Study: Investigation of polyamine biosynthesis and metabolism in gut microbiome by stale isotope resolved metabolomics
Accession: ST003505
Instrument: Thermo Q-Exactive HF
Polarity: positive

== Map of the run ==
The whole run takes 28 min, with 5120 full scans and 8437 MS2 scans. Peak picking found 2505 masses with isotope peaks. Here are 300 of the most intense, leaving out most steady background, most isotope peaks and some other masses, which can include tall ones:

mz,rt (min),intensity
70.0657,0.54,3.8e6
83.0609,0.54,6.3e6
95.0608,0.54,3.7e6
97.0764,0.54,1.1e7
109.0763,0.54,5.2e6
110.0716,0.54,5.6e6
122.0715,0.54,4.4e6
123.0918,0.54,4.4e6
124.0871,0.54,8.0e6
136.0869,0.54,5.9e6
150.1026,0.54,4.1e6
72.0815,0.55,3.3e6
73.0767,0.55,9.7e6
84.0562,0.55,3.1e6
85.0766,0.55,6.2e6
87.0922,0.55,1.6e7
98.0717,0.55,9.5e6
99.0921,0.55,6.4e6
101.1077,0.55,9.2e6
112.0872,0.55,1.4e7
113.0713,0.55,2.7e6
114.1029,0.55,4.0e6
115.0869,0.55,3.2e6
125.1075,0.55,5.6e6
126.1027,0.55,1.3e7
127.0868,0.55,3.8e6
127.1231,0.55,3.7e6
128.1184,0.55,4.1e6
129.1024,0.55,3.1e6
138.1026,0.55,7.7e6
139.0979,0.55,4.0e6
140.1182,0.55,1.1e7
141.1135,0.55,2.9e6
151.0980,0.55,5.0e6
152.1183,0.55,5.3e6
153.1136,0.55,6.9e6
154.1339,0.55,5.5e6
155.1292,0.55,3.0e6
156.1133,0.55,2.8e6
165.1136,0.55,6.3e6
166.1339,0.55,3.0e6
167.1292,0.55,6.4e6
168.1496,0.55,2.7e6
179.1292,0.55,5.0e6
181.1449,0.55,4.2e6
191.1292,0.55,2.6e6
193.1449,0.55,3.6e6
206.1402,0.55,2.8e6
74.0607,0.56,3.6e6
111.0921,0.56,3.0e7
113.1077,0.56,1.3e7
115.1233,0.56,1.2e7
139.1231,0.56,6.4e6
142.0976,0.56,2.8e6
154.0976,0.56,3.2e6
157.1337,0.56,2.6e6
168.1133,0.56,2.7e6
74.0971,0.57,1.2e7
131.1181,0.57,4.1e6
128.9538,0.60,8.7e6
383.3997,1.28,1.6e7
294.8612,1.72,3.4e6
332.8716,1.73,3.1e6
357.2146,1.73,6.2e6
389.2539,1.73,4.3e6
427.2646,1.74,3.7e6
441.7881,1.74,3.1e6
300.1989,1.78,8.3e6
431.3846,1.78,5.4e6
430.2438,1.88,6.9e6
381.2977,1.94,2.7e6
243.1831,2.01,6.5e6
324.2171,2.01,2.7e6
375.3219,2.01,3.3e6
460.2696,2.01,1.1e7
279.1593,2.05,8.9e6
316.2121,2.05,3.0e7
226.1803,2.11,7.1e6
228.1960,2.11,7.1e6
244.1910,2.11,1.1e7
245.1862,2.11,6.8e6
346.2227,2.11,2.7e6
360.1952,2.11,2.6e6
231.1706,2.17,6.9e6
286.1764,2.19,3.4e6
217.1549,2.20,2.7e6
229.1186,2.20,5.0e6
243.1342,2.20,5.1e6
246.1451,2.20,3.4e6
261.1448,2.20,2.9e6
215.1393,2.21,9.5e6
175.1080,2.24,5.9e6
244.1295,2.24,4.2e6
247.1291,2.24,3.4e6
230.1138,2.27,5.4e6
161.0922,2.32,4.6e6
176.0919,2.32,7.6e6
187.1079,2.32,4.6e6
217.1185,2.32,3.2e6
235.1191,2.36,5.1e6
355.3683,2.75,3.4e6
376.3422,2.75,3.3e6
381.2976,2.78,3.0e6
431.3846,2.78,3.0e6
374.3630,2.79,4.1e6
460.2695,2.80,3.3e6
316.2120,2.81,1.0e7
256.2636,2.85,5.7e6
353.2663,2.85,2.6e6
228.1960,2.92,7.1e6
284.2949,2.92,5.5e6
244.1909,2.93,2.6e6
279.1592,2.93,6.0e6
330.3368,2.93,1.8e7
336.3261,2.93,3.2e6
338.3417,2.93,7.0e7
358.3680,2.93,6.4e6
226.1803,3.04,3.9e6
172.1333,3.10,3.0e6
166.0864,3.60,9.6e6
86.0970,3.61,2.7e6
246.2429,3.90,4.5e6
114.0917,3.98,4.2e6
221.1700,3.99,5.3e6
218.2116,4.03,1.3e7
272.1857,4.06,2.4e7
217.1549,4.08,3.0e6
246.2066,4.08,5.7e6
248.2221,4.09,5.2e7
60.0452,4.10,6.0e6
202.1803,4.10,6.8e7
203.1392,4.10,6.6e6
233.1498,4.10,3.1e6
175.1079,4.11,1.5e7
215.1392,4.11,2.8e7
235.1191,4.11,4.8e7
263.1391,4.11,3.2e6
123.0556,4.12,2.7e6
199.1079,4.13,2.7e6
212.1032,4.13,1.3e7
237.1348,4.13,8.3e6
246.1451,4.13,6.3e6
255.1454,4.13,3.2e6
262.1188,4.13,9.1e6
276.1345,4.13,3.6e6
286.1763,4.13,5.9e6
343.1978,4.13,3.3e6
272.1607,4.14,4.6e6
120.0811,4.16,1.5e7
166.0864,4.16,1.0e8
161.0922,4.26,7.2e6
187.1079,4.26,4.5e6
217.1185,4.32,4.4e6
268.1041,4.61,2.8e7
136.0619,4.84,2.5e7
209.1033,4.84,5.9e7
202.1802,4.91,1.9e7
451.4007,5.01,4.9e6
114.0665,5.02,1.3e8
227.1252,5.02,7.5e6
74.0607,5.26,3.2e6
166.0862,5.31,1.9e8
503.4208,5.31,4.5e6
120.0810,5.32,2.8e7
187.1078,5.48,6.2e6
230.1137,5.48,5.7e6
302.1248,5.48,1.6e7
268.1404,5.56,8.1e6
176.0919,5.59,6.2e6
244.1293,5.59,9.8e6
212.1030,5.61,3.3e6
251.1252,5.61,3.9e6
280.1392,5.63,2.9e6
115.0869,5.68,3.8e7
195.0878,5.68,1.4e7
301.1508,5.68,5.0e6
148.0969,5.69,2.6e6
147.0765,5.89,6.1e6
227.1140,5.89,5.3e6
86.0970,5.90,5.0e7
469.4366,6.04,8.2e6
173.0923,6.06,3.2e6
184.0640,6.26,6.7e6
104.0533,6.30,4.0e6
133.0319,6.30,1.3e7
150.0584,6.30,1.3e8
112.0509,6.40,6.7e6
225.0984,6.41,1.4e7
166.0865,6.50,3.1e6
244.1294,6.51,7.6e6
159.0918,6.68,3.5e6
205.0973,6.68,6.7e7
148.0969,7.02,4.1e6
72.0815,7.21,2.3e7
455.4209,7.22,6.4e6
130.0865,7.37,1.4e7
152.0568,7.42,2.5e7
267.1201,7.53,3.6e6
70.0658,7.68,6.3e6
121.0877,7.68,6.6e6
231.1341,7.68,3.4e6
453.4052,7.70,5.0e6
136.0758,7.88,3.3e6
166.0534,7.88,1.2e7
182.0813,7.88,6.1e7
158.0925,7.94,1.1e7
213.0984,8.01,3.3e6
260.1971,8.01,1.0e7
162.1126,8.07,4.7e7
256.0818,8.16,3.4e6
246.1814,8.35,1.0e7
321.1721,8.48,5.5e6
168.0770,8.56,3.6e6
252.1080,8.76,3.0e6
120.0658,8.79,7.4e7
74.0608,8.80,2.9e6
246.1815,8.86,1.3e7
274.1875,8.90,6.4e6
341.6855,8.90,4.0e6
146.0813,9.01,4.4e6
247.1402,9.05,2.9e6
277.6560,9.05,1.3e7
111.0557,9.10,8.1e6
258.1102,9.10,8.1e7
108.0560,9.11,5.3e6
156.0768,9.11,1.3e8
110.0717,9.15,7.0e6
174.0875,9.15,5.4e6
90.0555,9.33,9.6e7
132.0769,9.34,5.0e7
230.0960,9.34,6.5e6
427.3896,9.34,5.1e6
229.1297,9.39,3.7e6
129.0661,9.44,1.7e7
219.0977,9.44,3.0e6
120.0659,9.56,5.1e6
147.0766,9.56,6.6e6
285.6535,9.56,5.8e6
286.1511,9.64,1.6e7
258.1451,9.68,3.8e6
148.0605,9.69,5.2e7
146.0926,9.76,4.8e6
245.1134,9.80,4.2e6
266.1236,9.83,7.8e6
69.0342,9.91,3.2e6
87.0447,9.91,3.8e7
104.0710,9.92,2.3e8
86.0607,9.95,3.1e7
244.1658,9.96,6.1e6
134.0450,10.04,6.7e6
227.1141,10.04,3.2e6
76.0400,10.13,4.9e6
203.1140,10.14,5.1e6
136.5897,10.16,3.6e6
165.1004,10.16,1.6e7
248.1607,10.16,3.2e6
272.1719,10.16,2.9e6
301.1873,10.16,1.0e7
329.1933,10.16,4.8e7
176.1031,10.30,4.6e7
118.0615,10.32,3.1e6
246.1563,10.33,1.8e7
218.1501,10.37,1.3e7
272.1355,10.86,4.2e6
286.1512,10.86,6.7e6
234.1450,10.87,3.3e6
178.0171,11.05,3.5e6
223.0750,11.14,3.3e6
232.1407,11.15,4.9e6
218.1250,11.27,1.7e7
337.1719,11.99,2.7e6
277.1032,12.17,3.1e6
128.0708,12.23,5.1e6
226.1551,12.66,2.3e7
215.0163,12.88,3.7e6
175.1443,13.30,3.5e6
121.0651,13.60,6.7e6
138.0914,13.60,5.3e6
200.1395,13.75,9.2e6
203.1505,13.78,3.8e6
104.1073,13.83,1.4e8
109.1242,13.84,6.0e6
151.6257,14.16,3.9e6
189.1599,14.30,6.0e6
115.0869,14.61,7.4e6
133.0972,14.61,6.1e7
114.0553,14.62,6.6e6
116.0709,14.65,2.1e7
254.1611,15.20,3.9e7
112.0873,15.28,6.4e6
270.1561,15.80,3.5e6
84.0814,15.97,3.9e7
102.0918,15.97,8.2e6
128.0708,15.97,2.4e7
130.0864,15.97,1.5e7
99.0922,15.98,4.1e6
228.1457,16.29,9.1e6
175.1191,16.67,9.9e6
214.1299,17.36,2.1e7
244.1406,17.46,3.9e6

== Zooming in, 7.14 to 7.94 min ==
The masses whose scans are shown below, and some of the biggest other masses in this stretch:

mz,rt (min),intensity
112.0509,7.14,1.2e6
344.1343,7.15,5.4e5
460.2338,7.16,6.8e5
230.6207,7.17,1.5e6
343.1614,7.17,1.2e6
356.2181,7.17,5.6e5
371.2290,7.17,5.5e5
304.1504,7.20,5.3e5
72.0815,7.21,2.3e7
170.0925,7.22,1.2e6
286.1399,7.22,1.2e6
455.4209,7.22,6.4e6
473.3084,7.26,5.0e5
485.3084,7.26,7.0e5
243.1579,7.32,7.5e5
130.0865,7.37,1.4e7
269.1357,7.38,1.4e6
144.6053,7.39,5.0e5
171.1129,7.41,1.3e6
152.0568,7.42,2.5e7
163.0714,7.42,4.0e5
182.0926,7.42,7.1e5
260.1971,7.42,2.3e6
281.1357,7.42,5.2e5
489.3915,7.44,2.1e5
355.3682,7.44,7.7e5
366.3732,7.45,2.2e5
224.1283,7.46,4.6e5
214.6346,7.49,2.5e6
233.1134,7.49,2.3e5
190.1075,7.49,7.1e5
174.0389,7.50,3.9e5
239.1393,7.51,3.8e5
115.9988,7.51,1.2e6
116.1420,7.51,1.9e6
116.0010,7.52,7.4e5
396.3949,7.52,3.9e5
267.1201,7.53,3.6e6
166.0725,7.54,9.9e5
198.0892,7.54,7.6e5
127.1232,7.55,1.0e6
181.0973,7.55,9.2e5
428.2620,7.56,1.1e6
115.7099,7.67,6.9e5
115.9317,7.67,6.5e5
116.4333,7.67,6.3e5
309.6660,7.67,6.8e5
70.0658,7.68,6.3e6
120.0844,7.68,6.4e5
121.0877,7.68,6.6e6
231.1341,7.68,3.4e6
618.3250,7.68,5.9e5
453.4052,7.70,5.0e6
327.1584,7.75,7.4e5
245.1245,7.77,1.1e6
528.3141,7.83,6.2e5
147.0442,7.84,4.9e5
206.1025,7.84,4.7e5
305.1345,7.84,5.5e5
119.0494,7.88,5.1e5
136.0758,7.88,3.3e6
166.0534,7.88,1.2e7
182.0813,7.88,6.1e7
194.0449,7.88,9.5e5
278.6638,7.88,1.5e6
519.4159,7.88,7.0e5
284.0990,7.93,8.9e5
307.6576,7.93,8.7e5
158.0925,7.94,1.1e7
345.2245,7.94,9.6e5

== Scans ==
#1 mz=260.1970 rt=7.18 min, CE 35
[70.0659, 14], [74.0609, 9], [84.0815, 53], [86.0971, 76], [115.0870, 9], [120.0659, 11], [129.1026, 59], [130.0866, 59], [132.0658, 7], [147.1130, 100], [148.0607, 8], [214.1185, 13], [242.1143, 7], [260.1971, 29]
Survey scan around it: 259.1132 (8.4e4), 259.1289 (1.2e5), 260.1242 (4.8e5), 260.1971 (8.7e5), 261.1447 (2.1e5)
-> Ion C12H26N3O3+, likely [M+H]+ of C12H25N3O3; structure open. Likely class: Carboxylic acids and derivatives.
Possible structures for C12H25N3O3 [M+H]+ (probability): isoleucyl-lysine, CCC(C)C(N)C(=O)NC(CCCCN)C(=O)O, p=0.20; leucyllysine, CC(C)CC(N)C(=O)NC(CCCCN)C(=O)O, p=0.12; something else, p=0.68

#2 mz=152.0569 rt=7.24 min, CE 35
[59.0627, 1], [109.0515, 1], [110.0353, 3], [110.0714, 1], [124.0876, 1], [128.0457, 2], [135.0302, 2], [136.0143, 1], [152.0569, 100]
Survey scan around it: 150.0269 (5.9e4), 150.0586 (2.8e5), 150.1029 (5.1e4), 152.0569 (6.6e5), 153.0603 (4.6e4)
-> Neutral losses: NH3 to 135.0302, HNCO to 109.0515. Composition C5H6N5O+; not identified further. Likely class: Imidazopyrimidines. A better scan would help confirm this.

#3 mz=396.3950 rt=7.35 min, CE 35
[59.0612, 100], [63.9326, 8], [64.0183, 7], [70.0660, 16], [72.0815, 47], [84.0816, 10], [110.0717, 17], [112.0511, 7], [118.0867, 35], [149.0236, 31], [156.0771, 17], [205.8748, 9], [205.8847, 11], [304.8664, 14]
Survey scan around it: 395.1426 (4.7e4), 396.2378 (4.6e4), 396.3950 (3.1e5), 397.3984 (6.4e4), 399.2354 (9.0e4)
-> Best ion formula, uncertain: C24H50N3O+. This ion alone may not settle the call.

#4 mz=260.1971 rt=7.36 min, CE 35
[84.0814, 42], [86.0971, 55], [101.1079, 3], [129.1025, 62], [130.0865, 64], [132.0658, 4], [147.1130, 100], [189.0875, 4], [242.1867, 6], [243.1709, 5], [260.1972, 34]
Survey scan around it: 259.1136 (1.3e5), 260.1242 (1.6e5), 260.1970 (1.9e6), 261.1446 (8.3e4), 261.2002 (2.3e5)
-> Fragment formulas: 147.1130 C6H15N2O2+, 130.0865 C6H12NO2+. Composition C12H26N3O3+; not identified further. Likely class: Carboxylic acids and derivatives.

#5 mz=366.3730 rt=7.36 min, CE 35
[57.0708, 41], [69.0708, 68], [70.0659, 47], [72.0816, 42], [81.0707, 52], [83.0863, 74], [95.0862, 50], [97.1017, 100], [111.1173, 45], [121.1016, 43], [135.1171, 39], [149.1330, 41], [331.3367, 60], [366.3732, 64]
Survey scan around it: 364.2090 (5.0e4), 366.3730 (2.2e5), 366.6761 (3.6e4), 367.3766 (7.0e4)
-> Neutral losses: H2O + NH3 to 331.3367. Assigned ions: 97.1017 C7H13+, 83.0863 C6H11+, 69.0708 C5H9+. A weak lead: FA 24:1 amide, C24H47NO, [M+H]+.

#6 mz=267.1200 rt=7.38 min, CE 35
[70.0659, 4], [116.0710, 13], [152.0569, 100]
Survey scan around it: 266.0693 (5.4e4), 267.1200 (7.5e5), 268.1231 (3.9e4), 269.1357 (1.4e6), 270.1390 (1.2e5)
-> Ion C10H15N6O3+, likely [M+H]+ of C10H14N6O3; structure open.
Possible structures for C10H14N6O3 [M+H]+ (probability): Nc1nc2c(ncn2C2CC(N)C(CO)O2)c(=O)[nH]1, p=0.10; 2-amino-5-(2-amino-6-oxo-1H-purin-9-yl)pentanoic acid, Nc1nc2c(ncn2CCCC(N)C(=O)O)c(=O)[nH]1, p=0.09; something else, p=0.81

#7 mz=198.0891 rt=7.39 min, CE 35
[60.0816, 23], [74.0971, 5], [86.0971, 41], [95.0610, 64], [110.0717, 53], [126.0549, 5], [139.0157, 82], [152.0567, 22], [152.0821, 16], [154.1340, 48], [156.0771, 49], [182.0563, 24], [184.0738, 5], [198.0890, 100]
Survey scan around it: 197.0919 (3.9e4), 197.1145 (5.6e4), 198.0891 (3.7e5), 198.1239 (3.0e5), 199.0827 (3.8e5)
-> Neutral losses: C3H9N to 139.0157. Composition C6H17NO4P+; not identified further.

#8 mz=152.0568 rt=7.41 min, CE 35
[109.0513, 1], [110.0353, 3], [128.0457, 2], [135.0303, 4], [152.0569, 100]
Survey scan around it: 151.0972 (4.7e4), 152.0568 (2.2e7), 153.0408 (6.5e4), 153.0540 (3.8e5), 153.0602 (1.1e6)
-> Composition C5H6N5O+; not identified further. Likely class: Imidazopyrimidines.

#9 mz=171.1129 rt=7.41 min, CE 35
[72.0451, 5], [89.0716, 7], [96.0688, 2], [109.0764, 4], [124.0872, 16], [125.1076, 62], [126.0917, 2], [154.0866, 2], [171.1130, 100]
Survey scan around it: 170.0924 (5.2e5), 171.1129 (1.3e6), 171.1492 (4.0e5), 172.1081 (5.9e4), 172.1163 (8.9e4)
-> Composition C8H15N2O2+; not identified further. Likely class: Carboxylic acids and derivatives.

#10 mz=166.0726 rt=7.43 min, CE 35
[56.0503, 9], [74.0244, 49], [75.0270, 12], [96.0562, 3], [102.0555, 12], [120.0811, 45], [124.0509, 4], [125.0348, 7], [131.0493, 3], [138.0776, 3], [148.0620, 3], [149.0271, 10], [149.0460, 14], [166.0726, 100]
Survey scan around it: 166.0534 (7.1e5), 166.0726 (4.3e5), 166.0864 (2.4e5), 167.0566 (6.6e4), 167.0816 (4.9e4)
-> Assigned ions: 149.0460 C6H5N4O+, 138.0776 C5H8N5+, 124.0509 C5H6N3O+, 56.0503 C3H6N+. Best ion formula, uncertain: C6H8N5O+. Much of the strong signal is not assigned to this ion. The spectrum may be mixed.

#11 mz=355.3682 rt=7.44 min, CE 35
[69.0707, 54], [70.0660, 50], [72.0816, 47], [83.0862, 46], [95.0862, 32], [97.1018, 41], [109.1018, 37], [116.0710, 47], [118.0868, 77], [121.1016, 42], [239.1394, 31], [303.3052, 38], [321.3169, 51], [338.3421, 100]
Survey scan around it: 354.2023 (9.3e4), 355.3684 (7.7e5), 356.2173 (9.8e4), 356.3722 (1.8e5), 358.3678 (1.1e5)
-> Neutral losses: NH3 to 338.3421. Ion C22H47N2O+, likely [M+H]+ of C22H46N2O; structure open.

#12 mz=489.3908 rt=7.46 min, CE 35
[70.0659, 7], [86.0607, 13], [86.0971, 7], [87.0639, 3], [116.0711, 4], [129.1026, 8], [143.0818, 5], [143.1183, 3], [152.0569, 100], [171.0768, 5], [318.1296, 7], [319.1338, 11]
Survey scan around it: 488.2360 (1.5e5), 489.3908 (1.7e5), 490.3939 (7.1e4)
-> Low-mass fragments fit 171.0768 C7H11N2O3+, 129.1026 C6H13N2O+, 86.0971 C5H12N+, 86.0607 C4H8NO+, 70.0659 C4H8N+.

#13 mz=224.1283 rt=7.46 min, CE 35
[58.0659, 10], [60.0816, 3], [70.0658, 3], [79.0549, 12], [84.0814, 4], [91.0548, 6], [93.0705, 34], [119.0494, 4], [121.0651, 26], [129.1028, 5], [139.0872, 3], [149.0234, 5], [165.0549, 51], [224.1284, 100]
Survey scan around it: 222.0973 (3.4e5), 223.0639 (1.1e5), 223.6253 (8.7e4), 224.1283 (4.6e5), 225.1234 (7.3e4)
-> Composition C12H18NO3+; not identified further.

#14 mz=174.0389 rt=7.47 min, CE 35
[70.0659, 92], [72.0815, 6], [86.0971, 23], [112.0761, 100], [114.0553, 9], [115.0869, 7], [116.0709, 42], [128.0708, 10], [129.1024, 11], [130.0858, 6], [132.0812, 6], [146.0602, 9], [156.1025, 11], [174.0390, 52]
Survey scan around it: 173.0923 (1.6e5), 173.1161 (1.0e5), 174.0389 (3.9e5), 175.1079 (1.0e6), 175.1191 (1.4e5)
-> Composition C5H5N5NaO+; not identified further. This ion alone may not settle the call. Much of the strong signal is not assigned to this ion.

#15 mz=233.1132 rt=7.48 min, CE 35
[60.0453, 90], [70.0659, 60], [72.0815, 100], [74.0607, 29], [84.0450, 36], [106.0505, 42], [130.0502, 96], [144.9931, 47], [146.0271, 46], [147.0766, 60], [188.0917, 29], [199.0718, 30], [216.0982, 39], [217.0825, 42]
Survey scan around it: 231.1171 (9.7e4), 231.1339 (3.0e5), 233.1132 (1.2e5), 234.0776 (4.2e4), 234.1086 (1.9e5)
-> Neutral losses: CH3NO to 188.0917. Assigned product ions: 130.0502 C5H8NO3+, 72.0815 C4H10N+, 70.0659 C4H8N+, 60.0453 C2H6NO+. Ion C9H17N2O5+, likely [M+H]+ of C9H16N2O5; structure open. Likely class: Carboxylic acids and derivatives.

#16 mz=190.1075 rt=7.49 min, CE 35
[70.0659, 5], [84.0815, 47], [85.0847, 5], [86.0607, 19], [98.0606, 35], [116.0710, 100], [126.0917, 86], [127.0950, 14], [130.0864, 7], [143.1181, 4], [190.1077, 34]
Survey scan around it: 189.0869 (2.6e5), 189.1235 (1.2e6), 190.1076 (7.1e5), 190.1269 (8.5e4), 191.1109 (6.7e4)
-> Composition C8H16NO4+; not identified further. Likely class: Carboxylic acids and derivatives.

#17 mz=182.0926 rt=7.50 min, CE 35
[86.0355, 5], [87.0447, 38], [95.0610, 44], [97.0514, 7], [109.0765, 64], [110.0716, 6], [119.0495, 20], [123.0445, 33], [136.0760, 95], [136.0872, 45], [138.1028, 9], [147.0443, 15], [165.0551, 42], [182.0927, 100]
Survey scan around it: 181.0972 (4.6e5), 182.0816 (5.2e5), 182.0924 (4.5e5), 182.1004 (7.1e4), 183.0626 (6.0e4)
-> Neutral losses: CH2O2 to 136.0872. Ion C8H12N3O2+, likely [M+H]+ of C8H11N3O2; structure open. Likely class: Carboxylic acids and derivatives. The spectrum may be mixed.
Possible structures for C8H11N3O2 [M+H]+ (probability): CC1NC(C(=O)O)Cc2[nH]cnc21, p=0.18; Cn1cnc2c1CC(C(=O)O)NC2, p=0.08; CC1(C(=O)O)Cc2nc[nH]c2CN1, p=0.03; something else, p=0.71

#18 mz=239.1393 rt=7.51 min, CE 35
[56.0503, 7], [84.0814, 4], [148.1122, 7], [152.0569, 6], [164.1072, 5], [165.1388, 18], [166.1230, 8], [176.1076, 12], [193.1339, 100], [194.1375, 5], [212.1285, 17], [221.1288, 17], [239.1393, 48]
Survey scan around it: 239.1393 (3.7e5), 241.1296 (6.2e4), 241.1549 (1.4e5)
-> Composition C12H19N2O3+; not identified further. Likely class: Carboxylic acids and derivatives.

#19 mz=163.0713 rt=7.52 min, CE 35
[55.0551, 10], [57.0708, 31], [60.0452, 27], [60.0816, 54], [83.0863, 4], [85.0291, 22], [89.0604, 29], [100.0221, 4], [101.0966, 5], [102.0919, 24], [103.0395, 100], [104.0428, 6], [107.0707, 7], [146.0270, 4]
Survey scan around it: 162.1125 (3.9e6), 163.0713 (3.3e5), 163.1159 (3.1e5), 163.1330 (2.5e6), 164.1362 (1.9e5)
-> Ion C5H11N2O4+, likely [M+H]+ of C5H10N2O4; structure open.

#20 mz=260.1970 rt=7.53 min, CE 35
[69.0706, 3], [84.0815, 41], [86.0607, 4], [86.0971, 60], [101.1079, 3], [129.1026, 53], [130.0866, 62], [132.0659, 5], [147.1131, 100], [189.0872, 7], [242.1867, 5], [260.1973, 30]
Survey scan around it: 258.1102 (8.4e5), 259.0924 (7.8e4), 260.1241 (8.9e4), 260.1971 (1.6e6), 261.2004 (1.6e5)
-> Assigned ions: 147.1131 C6H15N2O2+, 130.0866 C6H12NO2+, 86.0971 C5H12N+. Composition C12H26N3O3+; not identified further. Likely class: Carboxylic acids and derivatives.

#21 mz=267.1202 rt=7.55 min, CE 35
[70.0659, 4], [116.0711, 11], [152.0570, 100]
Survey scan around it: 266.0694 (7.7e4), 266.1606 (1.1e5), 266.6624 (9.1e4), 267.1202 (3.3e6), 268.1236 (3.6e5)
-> Assigned product ions: 152.0570 C5H6N5O+, 116.0711 C5H10NO2+. Ion C10H15N6O3+, likely [M+H]+ of C10H14N6O3; structure open.
Possible structures for C10H14N6O3 [M+H]+ (probability): Nc1nc2c(ncn2C2CC(N)C(CO)O2)c(=O)[nH]1, p=0.10; 2-amino-5-(2-amino-6-oxo-1H-purin-9-yl)pentanoic acid, Nc1nc2c(ncn2CCCC(N)C(=O)O)c(=O)[nH]1, p=0.09; something else, p=0.81

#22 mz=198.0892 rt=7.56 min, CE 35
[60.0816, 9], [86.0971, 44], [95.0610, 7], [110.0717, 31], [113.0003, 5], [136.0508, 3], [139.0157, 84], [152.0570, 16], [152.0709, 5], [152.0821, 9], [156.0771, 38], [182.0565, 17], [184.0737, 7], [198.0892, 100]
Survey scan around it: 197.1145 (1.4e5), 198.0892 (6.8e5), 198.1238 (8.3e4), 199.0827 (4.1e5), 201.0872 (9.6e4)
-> Composition C6H17NO4P+; not identified further.
Possible structures for C6H16NO4P [M+H]+ (probability): 2-[hydroxy(methoxy)phosphoryl]oxyethyl-trimethylazanium, COP(=O)([O-])OCC[N+](C)(C)C, p=0.24; something else, p=0.76

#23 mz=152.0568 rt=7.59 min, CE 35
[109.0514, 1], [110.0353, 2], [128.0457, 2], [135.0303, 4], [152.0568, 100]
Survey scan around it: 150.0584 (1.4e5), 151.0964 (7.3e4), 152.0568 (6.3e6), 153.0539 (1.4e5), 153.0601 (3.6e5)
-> Fragments: 135.0303 C5H3N4O+, 110.0353 C4H4N3O+, 109.0514 C4H5N4+. Composition C5H6N5O+; not identified further. Likely class: Imidazopyrimidines.

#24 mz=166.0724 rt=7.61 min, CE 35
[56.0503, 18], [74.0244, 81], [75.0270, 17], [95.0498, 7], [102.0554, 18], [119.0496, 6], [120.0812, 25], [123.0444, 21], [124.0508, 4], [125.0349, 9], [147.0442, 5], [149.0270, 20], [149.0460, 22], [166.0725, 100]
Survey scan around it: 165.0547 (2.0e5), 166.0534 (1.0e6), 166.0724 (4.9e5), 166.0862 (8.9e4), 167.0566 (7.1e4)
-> Peaks explained: 149.0460 C6H5N4O+, 124.0508 C5H6N3O+, 56.0503 C3H6N+. Best ion formula, uncertain: C6H8N5O+. Much of the strong signal is not assigned to this ion. The spectrum may be mixed.

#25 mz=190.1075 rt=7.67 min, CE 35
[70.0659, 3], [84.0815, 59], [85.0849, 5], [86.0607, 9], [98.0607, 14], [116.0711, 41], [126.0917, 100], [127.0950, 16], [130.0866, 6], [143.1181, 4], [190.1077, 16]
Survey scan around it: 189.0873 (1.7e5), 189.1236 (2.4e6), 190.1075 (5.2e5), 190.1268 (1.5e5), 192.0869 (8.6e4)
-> Composition C8H16NO4+; not identified further. Likely class: Carboxylic acids and derivatives.

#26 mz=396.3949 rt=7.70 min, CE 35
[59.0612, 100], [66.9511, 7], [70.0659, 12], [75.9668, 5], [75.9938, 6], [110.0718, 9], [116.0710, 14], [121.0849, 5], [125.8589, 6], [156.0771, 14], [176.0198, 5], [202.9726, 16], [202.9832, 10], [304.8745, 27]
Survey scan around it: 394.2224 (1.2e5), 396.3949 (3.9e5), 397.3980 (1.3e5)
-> Best ion formula, uncertain: C24H50N3O+. This ion alone may not settle the call.

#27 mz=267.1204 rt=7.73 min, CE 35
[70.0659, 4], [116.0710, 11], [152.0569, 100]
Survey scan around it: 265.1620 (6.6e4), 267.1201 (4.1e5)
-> Ion C10H15N6O3+, likely [M+H]+ of C10H14N6O3; structure open.
Possible structures for C10H14N6O3 [M+H]+ (probability): Nc1nc2c(ncn2C2CC(N)C(CO)O2)c(=O)[nH]1, p=0.10; 2-amino-5-(2-amino-6-oxo-1H-purin-9-yl)pentanoic acid, Nc1nc2c(ncn2CCCC(N)C(=O)O)c(=O)[nH]1, p=0.09; something else, p=0.81

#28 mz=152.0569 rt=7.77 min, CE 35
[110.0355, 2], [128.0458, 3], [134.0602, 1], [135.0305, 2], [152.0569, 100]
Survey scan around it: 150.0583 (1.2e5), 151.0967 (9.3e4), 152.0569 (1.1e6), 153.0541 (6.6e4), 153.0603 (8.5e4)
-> Neutral losses: NH3 to 135.0305. Composition C5H6N5O+; not identified further.

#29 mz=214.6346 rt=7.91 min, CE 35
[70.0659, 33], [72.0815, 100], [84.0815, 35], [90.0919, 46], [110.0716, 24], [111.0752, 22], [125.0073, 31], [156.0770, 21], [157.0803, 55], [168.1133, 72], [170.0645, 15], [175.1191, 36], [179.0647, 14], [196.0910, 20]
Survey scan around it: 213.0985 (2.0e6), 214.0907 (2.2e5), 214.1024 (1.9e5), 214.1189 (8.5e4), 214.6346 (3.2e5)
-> Not annotated. The spectrum may be mixed.

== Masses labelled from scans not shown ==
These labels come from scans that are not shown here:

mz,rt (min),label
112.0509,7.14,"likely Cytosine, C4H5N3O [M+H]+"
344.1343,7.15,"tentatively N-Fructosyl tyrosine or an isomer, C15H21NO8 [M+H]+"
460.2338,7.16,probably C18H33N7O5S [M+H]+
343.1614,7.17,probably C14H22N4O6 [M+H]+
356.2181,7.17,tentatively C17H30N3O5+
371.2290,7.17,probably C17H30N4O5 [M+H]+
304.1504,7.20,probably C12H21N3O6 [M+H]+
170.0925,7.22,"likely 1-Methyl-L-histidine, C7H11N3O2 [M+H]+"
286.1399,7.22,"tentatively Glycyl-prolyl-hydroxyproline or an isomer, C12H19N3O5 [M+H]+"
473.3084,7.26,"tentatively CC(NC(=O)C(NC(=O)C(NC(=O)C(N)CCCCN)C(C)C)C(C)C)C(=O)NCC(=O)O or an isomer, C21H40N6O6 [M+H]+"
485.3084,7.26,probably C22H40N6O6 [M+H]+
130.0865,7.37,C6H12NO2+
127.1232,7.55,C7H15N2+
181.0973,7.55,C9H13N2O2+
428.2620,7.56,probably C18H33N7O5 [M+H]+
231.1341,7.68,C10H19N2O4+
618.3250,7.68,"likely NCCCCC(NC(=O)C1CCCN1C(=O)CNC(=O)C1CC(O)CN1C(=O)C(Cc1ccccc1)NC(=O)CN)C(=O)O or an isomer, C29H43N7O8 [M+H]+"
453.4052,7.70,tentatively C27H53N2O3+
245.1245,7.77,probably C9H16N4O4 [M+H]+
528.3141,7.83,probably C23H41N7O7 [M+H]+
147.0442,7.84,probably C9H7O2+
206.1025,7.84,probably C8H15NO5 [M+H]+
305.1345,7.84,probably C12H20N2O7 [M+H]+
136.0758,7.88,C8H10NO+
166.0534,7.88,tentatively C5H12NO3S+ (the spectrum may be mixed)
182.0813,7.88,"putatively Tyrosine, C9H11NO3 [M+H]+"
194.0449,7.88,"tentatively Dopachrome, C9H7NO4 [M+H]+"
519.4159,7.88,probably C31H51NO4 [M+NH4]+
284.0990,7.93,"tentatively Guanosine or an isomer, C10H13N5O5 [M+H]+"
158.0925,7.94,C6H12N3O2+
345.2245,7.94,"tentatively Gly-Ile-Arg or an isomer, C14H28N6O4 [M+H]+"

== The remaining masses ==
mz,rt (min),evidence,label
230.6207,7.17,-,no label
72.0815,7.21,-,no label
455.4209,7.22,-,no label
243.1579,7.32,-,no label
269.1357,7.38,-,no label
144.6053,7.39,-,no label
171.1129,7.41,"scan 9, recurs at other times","C8H15N2O2+ (perhaps background, or a peak's tail)"
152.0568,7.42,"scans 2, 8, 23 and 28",probably C5H6N5O+
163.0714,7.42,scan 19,probably C5H10N2O4 [M+H]+
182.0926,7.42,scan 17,probably C8H11N3O2 [M+H]+ (the spectrum may be mixed)
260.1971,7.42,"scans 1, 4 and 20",probably C12H25N3O3 [M+H]+
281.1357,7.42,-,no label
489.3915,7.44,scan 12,no label
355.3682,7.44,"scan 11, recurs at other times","probably C22H46N2O [M+H]+ (perhaps background, or a peak's tail)"
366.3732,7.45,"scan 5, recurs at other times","tentatively FA 24:1 amide, C24H47NO [M+H]+ (perhaps background, or a peak's tail)"
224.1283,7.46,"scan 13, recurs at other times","C12H18NO3+ (perhaps background, or a peak's tail)"
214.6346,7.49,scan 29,no label
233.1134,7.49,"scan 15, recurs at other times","probably C9H16N2O5 [M+H]+ (perhaps background, or a peak's tail)"
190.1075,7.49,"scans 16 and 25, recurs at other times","C8H16NO4+ (perhaps background, or a peak's tail)"
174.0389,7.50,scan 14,probably C5H5N5NaO+ (the spectrum may be mixed)
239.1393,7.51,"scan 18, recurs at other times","C12H19N2O3+ (perhaps background, or a peak's tail)"
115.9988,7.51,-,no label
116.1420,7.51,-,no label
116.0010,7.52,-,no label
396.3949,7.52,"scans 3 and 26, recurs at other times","tentatively C24H50N3O+ (perhaps background, or a peak's tail)"
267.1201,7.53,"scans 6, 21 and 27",probably C10H14N6O3 [M+H]+
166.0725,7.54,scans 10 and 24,tentatively C6H8N5O+ (the spectrum may be mixed)
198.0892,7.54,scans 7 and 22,probably C6H17NO4P+
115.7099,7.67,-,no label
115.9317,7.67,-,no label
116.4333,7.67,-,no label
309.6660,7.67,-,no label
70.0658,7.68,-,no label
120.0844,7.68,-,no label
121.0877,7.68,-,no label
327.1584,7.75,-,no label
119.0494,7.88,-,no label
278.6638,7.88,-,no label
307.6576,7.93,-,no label